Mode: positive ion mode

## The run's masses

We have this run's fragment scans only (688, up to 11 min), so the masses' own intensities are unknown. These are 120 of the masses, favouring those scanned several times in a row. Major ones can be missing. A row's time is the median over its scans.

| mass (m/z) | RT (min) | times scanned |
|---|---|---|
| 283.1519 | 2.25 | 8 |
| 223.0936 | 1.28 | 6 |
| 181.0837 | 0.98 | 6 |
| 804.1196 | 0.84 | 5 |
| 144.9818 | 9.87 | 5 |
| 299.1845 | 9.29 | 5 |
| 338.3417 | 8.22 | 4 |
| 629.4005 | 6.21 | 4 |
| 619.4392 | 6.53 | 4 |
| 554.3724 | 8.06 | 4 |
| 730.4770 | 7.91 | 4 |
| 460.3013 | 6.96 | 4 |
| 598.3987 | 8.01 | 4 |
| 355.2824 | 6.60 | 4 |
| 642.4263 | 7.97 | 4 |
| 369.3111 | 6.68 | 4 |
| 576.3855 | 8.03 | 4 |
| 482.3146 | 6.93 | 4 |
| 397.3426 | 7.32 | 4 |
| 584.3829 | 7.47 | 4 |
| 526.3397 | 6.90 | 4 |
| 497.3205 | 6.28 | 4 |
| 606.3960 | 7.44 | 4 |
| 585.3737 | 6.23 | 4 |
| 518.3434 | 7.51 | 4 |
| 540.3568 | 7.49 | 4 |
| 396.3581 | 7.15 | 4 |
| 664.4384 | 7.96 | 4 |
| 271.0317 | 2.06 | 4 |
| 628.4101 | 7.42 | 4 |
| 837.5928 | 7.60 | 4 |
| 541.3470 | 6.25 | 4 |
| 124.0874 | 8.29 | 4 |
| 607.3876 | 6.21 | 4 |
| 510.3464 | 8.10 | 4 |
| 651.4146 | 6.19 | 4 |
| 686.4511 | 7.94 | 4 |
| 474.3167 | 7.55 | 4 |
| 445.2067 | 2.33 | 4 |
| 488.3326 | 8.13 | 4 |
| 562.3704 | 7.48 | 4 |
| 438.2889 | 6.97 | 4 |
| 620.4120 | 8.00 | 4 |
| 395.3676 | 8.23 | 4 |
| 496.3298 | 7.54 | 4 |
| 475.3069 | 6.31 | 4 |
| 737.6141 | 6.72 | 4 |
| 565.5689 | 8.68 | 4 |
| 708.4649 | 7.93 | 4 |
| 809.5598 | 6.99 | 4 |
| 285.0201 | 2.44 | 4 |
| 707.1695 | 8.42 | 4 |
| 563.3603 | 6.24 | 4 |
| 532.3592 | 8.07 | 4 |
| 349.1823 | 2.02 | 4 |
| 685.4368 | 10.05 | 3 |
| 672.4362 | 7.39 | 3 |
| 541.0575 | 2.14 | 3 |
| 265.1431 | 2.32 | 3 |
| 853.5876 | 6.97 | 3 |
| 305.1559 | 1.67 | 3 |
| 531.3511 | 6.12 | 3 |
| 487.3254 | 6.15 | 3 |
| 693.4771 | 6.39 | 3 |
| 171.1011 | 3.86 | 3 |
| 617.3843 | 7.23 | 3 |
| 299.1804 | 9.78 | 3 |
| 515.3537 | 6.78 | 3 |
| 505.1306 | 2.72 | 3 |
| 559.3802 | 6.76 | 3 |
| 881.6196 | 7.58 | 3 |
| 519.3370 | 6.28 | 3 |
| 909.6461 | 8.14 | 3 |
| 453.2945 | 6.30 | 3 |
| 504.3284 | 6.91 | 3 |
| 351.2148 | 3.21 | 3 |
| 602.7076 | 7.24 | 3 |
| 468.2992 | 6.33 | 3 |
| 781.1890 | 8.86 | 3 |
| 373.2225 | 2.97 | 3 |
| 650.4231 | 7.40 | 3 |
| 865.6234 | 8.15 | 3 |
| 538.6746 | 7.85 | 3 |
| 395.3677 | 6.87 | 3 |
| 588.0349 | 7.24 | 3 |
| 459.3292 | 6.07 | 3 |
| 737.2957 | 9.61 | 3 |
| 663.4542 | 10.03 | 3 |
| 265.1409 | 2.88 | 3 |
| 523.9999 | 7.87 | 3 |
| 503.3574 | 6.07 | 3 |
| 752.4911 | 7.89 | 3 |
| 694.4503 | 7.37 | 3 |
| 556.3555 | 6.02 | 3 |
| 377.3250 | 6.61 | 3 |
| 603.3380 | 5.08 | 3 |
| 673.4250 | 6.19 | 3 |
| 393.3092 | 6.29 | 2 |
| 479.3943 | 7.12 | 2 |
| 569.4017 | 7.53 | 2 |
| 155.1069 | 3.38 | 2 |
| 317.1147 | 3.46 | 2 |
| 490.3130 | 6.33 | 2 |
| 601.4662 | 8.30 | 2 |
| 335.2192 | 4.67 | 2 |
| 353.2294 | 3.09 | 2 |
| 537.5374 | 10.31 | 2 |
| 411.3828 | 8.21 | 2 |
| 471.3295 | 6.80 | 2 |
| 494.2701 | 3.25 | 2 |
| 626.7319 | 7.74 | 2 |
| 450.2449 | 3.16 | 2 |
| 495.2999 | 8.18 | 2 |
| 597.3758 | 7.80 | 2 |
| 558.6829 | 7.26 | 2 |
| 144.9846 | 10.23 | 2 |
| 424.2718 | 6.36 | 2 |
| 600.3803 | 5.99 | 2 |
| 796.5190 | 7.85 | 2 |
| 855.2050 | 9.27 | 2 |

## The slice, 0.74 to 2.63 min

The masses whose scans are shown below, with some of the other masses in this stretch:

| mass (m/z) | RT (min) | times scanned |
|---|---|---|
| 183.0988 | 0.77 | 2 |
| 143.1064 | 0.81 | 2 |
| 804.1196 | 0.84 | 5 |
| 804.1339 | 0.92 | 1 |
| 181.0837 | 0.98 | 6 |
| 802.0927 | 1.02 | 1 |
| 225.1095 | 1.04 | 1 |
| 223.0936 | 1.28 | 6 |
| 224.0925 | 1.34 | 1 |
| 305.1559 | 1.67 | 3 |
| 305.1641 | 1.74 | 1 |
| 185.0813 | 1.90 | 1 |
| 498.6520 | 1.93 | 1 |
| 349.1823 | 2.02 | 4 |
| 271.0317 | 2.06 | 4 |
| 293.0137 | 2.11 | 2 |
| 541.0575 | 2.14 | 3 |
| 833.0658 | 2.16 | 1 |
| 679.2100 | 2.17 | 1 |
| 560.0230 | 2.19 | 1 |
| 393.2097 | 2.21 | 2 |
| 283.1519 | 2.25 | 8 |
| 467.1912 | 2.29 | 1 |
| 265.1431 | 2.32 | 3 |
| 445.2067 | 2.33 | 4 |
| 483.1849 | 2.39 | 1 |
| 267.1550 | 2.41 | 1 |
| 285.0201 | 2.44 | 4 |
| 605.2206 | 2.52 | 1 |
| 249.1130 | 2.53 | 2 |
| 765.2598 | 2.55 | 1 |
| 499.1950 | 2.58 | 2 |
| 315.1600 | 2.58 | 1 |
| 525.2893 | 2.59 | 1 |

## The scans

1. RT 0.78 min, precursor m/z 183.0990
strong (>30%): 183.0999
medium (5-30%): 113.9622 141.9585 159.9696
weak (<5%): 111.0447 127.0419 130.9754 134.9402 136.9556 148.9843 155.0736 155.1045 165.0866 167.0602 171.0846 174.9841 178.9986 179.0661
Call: Reads as inorganic or metal-containing ion. A better scan would help confirm this. Estimated probability 0.78.

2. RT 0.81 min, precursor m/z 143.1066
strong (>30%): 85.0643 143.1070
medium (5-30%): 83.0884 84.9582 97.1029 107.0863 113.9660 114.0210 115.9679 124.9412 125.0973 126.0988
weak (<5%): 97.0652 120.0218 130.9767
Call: Composition C8H15O2+; not identified further. A better scan would help confirm this.

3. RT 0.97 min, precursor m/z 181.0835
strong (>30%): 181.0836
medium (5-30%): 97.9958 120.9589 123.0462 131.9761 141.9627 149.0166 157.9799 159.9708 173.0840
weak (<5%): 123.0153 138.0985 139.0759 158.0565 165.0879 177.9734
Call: Ion formula probably C8H14NaO3+. A better scan would help confirm this.

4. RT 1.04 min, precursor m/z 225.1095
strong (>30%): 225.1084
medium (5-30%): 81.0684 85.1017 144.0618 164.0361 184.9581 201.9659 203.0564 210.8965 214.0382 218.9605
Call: Ion formula probably C10H18NaO4+. A better scan would help confirm this.

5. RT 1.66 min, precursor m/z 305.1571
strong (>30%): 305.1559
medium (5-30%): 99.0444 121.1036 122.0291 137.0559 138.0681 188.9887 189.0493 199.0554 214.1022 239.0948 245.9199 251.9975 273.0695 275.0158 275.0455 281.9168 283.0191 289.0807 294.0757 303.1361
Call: Composition C12H26NaO7+; not identified further. This ion alone may not settle the call.

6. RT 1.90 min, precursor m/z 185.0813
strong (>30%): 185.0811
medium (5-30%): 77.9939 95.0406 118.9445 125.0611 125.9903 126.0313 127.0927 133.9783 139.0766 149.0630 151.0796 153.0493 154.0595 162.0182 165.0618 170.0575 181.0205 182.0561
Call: Composition C9H13O4+; not identified further. A better scan would help confirm this.

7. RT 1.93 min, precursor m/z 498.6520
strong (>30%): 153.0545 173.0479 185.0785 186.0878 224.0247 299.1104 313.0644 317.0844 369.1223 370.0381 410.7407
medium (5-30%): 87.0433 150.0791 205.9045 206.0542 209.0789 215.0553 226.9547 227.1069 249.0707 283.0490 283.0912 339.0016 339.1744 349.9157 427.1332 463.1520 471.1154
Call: By mass alone: 153.0545 C8H9O3+, 87.0433 C4H7O2+.

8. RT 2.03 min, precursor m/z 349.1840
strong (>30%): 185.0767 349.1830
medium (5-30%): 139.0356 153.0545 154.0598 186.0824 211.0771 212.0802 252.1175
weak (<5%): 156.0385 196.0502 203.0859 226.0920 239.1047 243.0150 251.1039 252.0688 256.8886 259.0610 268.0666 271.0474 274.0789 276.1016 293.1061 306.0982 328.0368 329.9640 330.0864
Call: Ion formula probably C14H30NaO8+. This ion alone may not settle the call.

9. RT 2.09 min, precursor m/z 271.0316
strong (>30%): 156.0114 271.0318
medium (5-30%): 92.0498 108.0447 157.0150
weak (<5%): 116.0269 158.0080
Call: [M+H]+ of sulfamethizole (C9H10N4O2S2); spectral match. Cc1nnc(NS(=O)(=O)c2ccc(N)cc2)s1 Isomers are not excluded.
Peak formulas, by exact mass: 92.0498 C6H6N+ from *c1ccc(N)cc1 | 108.0447 C6H6NO+ | 116.0269 C3H6N3S+ | 156.0114 C6H6NO2S+ from *S(=O)(=O)c1ccc(N)cc1 | 271.0318 C9H11N4O2S2+ precursor

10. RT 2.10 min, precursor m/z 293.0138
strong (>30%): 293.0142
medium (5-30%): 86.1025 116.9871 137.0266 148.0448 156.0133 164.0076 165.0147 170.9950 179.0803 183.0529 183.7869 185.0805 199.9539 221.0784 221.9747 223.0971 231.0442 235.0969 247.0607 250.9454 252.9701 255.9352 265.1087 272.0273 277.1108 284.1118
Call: Elutes with scan 9, and the two masses fit one molecule, C9H10N4O2S2, as [M+H]+ there and [M+Na]+ here. So this ion is probably C9H10N4NaO2S2+.

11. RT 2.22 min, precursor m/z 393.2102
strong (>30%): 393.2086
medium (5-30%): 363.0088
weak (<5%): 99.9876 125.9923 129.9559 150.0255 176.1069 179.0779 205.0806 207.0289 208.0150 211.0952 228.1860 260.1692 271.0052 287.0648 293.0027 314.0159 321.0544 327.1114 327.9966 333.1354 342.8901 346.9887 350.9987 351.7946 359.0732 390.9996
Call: Composition C16H34NaO9+; not identified further. This ion alone may not settle the call.

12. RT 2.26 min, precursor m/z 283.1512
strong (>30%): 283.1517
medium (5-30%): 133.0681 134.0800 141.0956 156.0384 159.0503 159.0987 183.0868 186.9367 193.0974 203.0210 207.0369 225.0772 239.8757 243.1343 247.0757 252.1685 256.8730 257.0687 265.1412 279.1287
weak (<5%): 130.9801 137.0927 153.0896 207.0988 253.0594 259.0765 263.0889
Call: Ion formula probably C13H24NaO5+. A better scan would help confirm this.

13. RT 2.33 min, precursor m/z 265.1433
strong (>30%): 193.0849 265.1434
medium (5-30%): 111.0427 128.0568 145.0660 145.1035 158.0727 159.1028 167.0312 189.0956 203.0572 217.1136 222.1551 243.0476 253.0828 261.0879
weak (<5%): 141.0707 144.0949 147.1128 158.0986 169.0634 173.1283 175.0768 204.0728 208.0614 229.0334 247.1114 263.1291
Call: Ion formula probably C15H21O4+.

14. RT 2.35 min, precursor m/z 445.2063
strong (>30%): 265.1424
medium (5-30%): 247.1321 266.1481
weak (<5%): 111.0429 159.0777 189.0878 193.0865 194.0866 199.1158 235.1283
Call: Likely formula C21H32O10 ([M+H]+, ion C21H33O10+). A better scan would help confirm this. Estimated probability 0.82.
Possible structures for C21H32O10 [M+H]+ (probability): dihydrophaseic acid 4-O-glucoside, CC(C=CC1(O)C2(C)COC1(C)CC(OC1OC(CO)C(O)C(O)C1O)C2)=CC(=O)O, p=19% | other, p=81%
Peak formulas, by exact mass: 193.0865 C11H13O3+ | 247.1321 C15H19O3+ | 265.1424 C15H21O4+

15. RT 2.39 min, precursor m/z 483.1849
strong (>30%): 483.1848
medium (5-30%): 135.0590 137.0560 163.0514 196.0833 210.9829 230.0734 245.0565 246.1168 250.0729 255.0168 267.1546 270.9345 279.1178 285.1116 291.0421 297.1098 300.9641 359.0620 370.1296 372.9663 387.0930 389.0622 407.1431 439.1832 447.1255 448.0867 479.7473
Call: Ion formula probably C21H32NaO11+. This ion alone may not settle the call.

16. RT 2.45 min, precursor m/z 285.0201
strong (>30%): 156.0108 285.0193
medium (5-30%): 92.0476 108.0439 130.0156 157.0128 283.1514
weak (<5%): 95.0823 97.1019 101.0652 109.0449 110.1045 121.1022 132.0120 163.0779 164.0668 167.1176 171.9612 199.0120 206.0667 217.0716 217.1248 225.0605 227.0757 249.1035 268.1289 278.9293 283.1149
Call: Tentatively Sulfaclozine, Nc1ccc(S(=O)(=O)Nc2cncc(Cl)n2)cc1 (C10H9ClN4O2S, [M+H]+). Estimated probability 0.56.
Possible structures for C10H9ClN4O2S [M+H]+ (probability): Sulfaclozine, Nc1ccc(S(=O)(=O)Nc2cncc(Cl)n2)cc1, p=56% | Sulfachloropyridazine, Nc1ccc(S(=O)(=O)Nc2ccc(Cl)nn2)cc1, p=36% | sulfachlorpyrazine, Nc1ccc(S(=O)(=O)Nc2cnc(Cl)cn2)cc1, p=4% | other, p=4%
Peak formulas, by exact mass: 108.0439 C6H6NO+ | 130.0156 C4H5ClN3+ | 156.0108 C6H6NO2S+ | 285.0193 C10H10ClN4O2S+ precursor

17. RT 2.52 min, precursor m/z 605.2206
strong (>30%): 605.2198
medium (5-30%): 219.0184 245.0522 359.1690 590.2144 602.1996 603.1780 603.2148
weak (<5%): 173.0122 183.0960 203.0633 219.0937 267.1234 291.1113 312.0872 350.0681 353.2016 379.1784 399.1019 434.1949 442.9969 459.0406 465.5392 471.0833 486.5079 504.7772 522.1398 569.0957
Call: Composition C28H38NaO13+; not identified further. A better scan would help confirm this.

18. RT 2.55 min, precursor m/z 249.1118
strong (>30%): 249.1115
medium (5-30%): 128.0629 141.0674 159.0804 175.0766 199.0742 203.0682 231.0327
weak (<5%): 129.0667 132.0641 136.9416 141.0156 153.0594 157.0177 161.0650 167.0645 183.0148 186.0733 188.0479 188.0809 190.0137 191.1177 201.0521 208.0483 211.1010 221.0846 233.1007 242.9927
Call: Ion formula probably C14H17O4+.

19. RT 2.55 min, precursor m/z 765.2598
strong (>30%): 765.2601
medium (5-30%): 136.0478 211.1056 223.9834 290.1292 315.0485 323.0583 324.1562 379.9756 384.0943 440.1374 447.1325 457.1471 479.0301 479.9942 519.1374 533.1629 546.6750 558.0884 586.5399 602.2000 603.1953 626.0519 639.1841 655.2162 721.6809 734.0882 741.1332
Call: Composition C34H46NaO18+; not identified further. A better scan would help confirm this.

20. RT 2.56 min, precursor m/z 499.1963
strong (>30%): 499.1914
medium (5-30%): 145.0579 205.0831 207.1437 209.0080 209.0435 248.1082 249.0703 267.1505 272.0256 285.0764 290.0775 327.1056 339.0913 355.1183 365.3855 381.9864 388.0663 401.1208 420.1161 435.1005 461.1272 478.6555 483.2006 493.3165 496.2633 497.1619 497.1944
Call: Ion formula probably C25H32NaO9+. A better scan would help confirm this.

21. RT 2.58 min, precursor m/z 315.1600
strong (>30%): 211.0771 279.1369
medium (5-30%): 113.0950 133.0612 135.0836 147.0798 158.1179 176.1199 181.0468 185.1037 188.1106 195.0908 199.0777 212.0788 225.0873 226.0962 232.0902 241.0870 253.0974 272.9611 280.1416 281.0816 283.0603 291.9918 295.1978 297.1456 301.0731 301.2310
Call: Ion formula probably C19H23O4+. A better scan would help confirm this.

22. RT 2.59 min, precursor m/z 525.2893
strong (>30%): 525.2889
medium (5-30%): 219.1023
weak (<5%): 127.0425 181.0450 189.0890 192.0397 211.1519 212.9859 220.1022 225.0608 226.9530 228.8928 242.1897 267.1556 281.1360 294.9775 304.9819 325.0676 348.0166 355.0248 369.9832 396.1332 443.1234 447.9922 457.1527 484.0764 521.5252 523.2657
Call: Ion formula probably C22H46NaO12+. This ion alone may not settle the call.

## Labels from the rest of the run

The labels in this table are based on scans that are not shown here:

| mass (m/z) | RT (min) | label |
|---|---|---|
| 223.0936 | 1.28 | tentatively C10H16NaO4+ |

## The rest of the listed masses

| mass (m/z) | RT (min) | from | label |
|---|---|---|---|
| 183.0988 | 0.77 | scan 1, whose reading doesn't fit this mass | unknown |
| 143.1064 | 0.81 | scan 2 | probably C8H15O2+ |
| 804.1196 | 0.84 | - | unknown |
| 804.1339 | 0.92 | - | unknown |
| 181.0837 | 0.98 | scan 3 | tentatively C8H14NaO3+ |
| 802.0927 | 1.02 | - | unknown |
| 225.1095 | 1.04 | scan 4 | tentatively C10H18NaO4+ |
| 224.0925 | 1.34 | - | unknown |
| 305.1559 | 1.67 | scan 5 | probably C12H26NaO7+ |
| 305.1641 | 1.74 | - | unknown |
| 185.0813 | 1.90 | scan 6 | probably C9H13O4+ |
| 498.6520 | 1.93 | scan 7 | unknown |
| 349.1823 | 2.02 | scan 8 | tentatively C14H30NaO8+ |
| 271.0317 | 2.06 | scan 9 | putatively sulfamethizole, C9H10N4O2S2 [M+H]+, often an added standard |
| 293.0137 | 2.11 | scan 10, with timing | probably [M+Na]+ of the molecule that gives 271.0317 (putatively sulfamethizole), often an added standard |
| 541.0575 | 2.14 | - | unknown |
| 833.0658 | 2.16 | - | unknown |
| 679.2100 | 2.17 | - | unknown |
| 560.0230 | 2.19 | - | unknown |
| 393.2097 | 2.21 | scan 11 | probably C16H34NaO9+ |
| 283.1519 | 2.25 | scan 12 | tentatively C13H24NaO5+ |
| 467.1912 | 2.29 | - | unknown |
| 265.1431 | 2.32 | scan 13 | tentatively C15H21O4+ |
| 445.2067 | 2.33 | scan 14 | probably C21H32O10 [M+H]+ |
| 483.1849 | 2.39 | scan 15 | tentatively C21H32NaO11+ |
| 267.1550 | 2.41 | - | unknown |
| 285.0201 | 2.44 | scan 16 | tentatively Sulfaclozine, C10H9ClN4O2S [M+H]+, often an added standard |
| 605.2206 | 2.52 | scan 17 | probably C28H38NaO13+ |
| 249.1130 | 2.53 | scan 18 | tentatively C14H17O4+ |
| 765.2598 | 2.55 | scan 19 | probably C34H46NaO18+ |
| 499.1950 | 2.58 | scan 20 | tentatively C25H32NaO9+ |
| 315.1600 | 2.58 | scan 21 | tentatively C19H23O4+ |
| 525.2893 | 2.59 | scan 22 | tentatively C22H46NaO12+ |

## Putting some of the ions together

- At 2.06 min, 2 masses probably come from one molecule, putatively sulfamethizole (C9H10N4O2S2), often an added standard: 271.0317 [M+H]+ and 293.0137 [M+Na]+.